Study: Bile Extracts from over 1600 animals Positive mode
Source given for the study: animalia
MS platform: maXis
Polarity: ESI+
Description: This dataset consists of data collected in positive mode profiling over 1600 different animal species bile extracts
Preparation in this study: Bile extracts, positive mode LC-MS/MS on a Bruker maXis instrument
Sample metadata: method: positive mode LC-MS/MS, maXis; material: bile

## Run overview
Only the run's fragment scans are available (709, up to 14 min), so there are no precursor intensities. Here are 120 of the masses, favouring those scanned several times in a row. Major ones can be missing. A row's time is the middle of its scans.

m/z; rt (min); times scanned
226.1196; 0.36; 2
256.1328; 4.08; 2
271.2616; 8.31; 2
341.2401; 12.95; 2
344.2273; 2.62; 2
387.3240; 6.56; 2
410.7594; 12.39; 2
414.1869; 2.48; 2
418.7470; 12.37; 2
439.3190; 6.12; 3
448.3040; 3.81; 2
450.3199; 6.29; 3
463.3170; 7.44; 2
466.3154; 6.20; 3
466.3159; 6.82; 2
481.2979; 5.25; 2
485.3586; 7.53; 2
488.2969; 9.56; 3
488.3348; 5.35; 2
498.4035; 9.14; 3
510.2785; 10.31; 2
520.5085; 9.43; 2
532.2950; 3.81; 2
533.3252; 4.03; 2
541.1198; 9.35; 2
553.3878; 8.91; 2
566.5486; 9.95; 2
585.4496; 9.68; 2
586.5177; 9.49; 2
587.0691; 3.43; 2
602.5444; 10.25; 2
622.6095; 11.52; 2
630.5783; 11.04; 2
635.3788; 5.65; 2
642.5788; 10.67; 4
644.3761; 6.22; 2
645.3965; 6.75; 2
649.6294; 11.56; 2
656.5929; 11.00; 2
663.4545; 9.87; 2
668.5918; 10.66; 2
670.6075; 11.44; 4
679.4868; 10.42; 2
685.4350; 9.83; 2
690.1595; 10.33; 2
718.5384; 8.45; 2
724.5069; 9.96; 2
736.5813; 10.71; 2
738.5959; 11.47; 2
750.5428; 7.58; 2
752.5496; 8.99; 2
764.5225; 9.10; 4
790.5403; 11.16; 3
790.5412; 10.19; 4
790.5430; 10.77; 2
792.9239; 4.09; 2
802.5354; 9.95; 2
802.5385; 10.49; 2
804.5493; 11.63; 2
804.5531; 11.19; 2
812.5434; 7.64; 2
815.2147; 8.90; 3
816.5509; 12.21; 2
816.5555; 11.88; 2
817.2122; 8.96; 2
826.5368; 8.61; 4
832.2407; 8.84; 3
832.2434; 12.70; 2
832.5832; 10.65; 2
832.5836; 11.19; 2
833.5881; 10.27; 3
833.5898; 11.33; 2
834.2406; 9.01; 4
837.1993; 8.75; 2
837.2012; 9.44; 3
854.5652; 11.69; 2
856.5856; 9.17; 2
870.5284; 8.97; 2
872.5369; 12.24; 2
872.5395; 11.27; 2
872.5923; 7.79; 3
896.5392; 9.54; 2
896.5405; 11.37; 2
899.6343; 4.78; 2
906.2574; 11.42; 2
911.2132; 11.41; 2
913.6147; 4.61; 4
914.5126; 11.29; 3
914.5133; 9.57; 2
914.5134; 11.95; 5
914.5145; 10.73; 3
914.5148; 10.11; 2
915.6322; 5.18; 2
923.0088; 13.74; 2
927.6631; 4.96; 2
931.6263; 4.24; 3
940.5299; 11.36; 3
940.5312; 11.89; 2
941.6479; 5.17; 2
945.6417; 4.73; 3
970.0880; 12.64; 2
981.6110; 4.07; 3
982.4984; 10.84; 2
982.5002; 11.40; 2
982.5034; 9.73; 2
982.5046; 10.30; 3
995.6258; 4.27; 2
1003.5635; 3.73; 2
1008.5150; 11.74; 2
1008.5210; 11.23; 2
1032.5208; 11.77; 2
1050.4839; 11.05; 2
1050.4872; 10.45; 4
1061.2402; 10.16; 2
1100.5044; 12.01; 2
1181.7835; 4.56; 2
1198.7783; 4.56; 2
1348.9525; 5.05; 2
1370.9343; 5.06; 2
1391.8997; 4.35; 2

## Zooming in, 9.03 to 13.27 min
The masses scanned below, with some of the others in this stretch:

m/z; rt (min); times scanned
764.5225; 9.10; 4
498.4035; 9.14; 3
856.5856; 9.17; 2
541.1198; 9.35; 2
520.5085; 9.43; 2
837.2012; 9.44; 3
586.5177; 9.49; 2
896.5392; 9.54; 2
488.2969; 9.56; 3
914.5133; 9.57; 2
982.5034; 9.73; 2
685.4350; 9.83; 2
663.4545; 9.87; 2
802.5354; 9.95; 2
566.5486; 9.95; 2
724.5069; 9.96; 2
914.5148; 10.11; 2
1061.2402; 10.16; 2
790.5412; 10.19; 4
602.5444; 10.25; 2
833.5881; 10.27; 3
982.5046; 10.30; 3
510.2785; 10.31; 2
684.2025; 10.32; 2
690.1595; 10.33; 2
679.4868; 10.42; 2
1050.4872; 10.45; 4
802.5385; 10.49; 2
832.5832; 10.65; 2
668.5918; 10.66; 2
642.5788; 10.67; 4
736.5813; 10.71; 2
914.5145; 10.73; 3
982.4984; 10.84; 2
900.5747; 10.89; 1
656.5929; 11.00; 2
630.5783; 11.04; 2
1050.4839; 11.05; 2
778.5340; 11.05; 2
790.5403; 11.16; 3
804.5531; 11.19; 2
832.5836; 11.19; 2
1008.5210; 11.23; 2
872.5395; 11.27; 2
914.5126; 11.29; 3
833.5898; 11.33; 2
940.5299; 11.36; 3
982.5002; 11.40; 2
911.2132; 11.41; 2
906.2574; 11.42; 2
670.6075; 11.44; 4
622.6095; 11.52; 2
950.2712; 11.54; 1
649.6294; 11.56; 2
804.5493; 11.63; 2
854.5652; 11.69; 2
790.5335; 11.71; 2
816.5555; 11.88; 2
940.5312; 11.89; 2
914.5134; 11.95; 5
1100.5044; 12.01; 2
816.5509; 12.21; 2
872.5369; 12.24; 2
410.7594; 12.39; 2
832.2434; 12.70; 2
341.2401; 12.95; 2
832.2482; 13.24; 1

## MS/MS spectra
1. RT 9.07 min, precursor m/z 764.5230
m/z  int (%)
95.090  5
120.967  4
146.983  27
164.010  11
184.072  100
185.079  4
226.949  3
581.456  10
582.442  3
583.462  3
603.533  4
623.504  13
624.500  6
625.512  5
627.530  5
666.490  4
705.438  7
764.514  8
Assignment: Tentative composition C43H75NO8P+.
Assigned peaks:
- 164.010: C4H7NO4P+
- 623.504: C41H67O4+
- 764.514: C43H75NO8P+ (precursor)

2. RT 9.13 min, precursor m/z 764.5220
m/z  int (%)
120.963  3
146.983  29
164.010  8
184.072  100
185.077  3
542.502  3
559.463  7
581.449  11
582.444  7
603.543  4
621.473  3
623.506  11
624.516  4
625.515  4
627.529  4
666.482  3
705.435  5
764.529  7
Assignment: Tentative composition C43H75NO8P+. Likely class: Glycerophospholipids.
Assigned peaks:
- 164.010: C4H7NO4P+
- 184.072: C5H15NO4P+
- 623.506: C41H67O4+
- 764.529: C43H75NO8P+ (precursor)

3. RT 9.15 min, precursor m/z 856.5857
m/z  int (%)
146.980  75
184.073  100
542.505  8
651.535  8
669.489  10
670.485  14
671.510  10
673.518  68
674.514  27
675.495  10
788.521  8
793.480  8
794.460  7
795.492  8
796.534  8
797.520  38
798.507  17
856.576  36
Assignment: Tentatively the lipid PC 42:9 (C50H82NO8P, [M+H]+).
Assigned peaks:
- 184.073: C5H15NO4P+
- 670.485: C37H69NO7P+
- 788.521: C45H75NO8P+
- 798.507: C46H73NO8P+

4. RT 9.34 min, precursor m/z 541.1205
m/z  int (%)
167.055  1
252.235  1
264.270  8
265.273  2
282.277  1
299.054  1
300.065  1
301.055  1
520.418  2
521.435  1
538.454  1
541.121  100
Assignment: Likely siloxane background ion. A better scan would help confirm this.

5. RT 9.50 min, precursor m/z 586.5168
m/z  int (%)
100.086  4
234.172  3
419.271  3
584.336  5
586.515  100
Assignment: Ion formula C36H69NNaO3+; adduct and structure open. This ion alone may not settle the call.

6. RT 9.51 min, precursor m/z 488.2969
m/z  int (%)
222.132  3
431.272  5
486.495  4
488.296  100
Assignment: Tentative composition C26H43NNaO6+. A better scan would help confirm this.

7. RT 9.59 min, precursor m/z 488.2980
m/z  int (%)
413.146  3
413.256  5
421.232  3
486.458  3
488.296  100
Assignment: Tentative composition C26H43NNaO6+. A better scan would help confirm this.

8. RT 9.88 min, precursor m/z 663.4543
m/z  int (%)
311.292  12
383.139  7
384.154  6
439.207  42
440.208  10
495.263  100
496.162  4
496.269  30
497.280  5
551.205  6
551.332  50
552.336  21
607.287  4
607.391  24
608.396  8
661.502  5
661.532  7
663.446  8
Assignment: Likely Tris(2,4-di-tert-butylphenyl)phosphate, CC(C)(C)c1ccc(OP(=O)(Oc2ccc(C(C)(C)C)cc2C(C)(C)C)Oc2ccc(C(C)(C)C)cc2C(C)(C)C)c(C(C)(C)C)c1 (C42H63O4P, [M+H]+). Likely class: Organic phosphoric acids and derivatives.
Structure candidates for C42H63O4P [M+H]+, most likely first:
- Tris(2,4-di-tert-butylphenyl)phosphate, CC(C)(C)c1ccc(OP(=O)(Oc2ccc(C(C)(C)C)cc2C(C)(C)C)Oc2ccc(C(C)(C)C)cc2C(C)(C)C)c(C(C)(C)C)c1 81%
- something else 19%
Assigned peaks:
- 383.139: C22H24O4P+
- 495.263: C30H40O4P+
- 497.280: C30H42O4P+
- 551.332: C34H48O4P+
- 607.391: C38H56O4P+
- 663.446: C42H64O4P+ (precursor)

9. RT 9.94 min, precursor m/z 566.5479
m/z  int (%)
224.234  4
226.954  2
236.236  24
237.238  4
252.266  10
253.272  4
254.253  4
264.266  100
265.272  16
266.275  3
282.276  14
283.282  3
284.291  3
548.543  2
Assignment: Ion formula C36H72NO3+; adduct and structure open. A better scan would help confirm this.

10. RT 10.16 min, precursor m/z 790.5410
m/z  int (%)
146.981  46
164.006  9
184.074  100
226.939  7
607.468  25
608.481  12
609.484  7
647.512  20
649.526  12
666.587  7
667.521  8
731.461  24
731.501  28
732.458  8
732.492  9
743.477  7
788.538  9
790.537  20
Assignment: Tentative composition C45H77NO8P+. A better scan would help confirm this.
Assigned peaks:
- 184.074: C5H15NO4P+
- 666.587: C44H76NO3+
- 667.521: C43H72O3P+
- 731.461: C42H68O8P+
- 731.501: C43H72O7P+
- 732.458: C41H67NO8P+
- 732.492: C42H71NO7P+
- 790.537: C45H77NO8P+ (precursor)

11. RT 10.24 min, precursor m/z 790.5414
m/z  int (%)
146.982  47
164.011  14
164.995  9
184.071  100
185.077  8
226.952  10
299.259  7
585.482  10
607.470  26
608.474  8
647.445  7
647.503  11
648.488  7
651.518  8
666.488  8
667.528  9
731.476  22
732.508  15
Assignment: Tentative composition C45H77NO8P+. A better scan would help confirm this.

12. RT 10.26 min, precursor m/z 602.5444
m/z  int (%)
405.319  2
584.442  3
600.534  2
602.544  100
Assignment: Tentative composition C37H73NNaO3+. This ion alone may not settle the call.

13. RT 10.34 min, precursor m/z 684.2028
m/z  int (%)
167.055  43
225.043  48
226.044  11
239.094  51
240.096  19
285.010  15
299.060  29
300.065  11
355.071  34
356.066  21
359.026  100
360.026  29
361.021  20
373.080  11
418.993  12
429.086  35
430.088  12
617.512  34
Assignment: Likely siloxane background ion.

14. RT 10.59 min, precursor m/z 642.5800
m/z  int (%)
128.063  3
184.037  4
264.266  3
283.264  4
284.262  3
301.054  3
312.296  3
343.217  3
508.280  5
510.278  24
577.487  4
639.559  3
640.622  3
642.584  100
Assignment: Tentative composition C42H76NO3+. A better scan would help confirm this.

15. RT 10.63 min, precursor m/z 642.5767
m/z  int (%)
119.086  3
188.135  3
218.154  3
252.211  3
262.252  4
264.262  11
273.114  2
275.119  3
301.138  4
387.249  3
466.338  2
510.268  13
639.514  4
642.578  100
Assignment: Tentative composition C42H76NO3+. A better scan would help confirm this.

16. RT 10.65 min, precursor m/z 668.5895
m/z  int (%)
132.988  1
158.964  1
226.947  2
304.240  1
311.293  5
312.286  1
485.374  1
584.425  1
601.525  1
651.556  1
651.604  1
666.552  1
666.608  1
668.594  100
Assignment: Tentative composition C42H79NNaO3+. This ion alone may not settle the call.

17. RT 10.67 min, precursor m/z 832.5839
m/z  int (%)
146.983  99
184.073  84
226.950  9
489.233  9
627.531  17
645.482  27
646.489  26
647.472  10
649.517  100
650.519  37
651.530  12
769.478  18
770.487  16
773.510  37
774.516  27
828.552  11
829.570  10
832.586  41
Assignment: Tentative composition C46H84NNaO8P+.
Assigned peaks:
- 146.983: C2H5NaO4P+
- 773.510: C43H75NaO8P+
- 774.516: C43H76NaO8P+•
- 832.586: C46H84NNaO8P+ (precursor)

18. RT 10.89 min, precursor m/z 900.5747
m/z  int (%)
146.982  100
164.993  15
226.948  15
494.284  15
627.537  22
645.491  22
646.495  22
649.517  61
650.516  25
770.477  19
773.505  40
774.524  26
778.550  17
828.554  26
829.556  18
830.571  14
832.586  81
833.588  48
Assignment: Tentative composition C49H84NNaO10P+. This ion alone may not settle the call.
Assigned peaks:
- 146.982: C2H5NaO4P+
- 164.993: C2H7NaO5P+
- 833.588: C48H84NO8P+•

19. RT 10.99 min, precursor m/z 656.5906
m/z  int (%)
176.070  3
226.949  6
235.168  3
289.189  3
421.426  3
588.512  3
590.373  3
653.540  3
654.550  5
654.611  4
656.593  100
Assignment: Ion formula C41H79NNaO3+; adduct and structure open. This ion alone may not settle the call.

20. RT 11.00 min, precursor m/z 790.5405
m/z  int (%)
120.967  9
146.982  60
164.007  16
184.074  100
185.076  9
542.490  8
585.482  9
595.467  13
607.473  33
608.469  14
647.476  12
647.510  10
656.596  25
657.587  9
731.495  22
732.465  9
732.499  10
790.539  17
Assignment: Tentative composition C45H77NO8P+. A better scan would help confirm this.
Assigned peaks:
- 184.074: C5H15NO4P+
- 657.587: C43H77O4+
- 732.465: C41H67NO8P+
- 790.539: C45H77NO8P+ (precursor)

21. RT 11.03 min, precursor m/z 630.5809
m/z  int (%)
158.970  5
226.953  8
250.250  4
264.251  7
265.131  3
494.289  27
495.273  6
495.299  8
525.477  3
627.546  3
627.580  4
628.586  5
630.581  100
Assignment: Tentative composition C41H76NO3+. A better scan would help confirm this.

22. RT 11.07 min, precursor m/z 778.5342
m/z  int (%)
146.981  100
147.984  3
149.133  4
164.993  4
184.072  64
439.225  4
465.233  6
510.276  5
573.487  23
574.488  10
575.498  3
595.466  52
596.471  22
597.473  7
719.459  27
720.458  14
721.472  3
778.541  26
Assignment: C42H78NNaO8P+; most likely C42H78NO8P as [M+Na]+. No structure assigned. Likely class: Glycerophospholipids.
Assigned peaks:
- 146.981: C2H5NaO4P+
- 719.459: C39H69NaO8P+
- 720.458: C38H68NNaO8P+
- 778.541: C42H78NNaO8P+ (precursor)

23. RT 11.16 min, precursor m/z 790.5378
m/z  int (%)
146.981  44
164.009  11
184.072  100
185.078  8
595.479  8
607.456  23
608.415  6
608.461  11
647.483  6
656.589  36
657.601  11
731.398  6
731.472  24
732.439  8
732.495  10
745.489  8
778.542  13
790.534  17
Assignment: Tentative composition C45H77NO8P+.

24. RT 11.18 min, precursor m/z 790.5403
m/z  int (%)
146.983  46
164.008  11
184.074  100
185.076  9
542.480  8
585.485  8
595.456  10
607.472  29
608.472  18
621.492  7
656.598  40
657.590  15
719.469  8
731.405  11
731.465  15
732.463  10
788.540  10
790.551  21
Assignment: Tentative composition C45H77NO8P+.
Assigned peaks:
- 146.983: C4H4O4P+
- 184.074: C5H15NO4P+
- 542.480: C32H64NO5+
- 585.485: C38H65O4+
- 719.469: C41H68O8P+
- 731.465: C42H68O8P+
- 732.463: C41H67NO8P+

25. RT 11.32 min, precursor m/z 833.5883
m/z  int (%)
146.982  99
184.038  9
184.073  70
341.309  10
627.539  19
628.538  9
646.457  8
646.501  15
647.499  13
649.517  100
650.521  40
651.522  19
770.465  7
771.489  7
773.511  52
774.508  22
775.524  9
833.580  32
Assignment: Tentatively the lipid PC 38:4 (C46H84NO8P, [M+Na]+). What was isolated is the M+1 isotope of that ion.

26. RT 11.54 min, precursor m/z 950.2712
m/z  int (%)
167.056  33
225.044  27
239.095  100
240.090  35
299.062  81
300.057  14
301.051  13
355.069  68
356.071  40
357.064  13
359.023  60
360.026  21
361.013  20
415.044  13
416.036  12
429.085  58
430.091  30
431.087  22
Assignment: Likely siloxane background ion.

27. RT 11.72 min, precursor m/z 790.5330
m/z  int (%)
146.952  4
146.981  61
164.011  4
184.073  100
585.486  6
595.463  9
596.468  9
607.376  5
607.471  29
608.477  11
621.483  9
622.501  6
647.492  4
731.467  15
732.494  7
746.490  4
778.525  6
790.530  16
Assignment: Tentative composition C45H77NO8P+. Likely class: Glycerophospholipids.
Assigned peaks:
- 164.011: C4H7NO4P+
- 184.073: C5H15NO4P+
- 585.486: C38H65O4+
- 607.376: C34H56O7P+
- 731.467: C42H68O8P+
- 732.494: C42H71NO7P+
- 790.530: C45H77NO8P+ (precursor)

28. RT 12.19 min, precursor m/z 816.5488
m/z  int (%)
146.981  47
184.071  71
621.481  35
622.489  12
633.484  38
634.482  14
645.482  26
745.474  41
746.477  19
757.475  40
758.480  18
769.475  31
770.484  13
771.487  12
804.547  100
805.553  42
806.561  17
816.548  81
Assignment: Tentative composition C47H79NO8P+.

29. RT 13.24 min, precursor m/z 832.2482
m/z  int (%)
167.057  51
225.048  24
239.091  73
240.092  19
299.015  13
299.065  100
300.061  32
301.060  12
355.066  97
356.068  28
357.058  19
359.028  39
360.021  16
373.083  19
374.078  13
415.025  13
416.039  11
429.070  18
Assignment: Likely siloxane background ion. A better scan would help confirm this.

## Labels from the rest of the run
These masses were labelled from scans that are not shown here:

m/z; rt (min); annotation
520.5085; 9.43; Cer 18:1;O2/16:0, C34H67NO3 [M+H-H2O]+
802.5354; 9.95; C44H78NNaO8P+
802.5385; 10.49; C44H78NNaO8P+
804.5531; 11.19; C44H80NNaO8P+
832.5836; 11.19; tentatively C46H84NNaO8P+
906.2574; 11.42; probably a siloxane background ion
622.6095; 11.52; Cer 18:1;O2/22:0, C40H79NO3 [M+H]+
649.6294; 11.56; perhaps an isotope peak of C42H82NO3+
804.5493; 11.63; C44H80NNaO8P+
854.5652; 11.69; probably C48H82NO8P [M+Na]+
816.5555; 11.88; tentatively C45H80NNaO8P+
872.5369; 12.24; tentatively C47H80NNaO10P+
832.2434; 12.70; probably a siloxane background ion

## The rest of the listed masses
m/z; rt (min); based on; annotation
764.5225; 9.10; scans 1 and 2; tentatively C43H75NO8P+
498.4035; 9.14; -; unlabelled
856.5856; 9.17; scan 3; tentatively PC 42:9, C50H82NO8P [M+H]+
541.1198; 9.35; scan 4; probably a siloxane background ion
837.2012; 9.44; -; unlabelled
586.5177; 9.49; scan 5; probably C36H69NNaO3+
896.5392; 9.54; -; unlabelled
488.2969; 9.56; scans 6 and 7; tentatively C26H43NNaO6+
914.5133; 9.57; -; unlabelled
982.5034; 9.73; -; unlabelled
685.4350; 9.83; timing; probably [M+Na]+ of the molecule that gives 663.4545 (likely Tris(2,4-di-tert-butylphenyl)phosphate), usually a lab contaminant
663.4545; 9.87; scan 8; likely Tris(2,4-di-tert-butylphenyl)phosphate, C42H63O4P [M+H]+, usually a lab contaminant
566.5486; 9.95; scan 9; probably C36H72NO3+
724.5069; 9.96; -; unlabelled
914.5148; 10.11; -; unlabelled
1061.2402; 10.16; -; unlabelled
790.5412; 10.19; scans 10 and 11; tentatively C45H77NO8P+
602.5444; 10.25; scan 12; tentatively C37H73NNaO3+
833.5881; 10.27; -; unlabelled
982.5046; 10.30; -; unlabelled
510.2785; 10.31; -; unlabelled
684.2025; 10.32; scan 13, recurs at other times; probably a siloxane background ion (perhaps background, or a peak's tail)
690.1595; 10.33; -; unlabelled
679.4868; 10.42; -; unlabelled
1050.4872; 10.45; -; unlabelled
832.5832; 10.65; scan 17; tentatively C46H84NNaO8P+
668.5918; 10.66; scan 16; tentatively C42H79NNaO3+
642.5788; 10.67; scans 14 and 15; tentatively C42H76NO3+
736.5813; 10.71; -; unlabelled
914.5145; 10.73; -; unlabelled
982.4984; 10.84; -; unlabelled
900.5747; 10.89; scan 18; tentatively C49H84NNaO10P+
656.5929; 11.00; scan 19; probably C41H79NNaO3+
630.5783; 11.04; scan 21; tentatively C41H76NO3+
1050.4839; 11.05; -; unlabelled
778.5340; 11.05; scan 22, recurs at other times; probably C42H78NO8P [M+Na]+ (perhaps background, or a peak's tail)
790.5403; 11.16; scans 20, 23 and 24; tentatively C45H77NO8P+
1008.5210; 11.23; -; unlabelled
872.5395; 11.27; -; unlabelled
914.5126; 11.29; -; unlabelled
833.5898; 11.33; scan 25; perhaps an isotope peak of C46H84NNaO8P+
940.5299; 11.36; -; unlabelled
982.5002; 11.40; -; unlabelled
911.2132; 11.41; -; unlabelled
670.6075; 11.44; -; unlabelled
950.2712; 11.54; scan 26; probably a siloxane background ion
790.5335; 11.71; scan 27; tentatively C45H77NO8P+
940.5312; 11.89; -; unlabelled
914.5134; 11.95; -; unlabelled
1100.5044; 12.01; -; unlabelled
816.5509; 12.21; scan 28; tentatively C47H79NO8P+
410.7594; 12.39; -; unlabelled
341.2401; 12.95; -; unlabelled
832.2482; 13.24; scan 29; probably a siloxane background ion

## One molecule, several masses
- At 9.87 min, 2 masses probably come from one molecule, likely Tris(2,4-di-tert-butylphenyl)phosphate (C42H63O4P), usually a lab contaminant: 663.4545 [M+H]+ and 685.4350 [M+Na]+.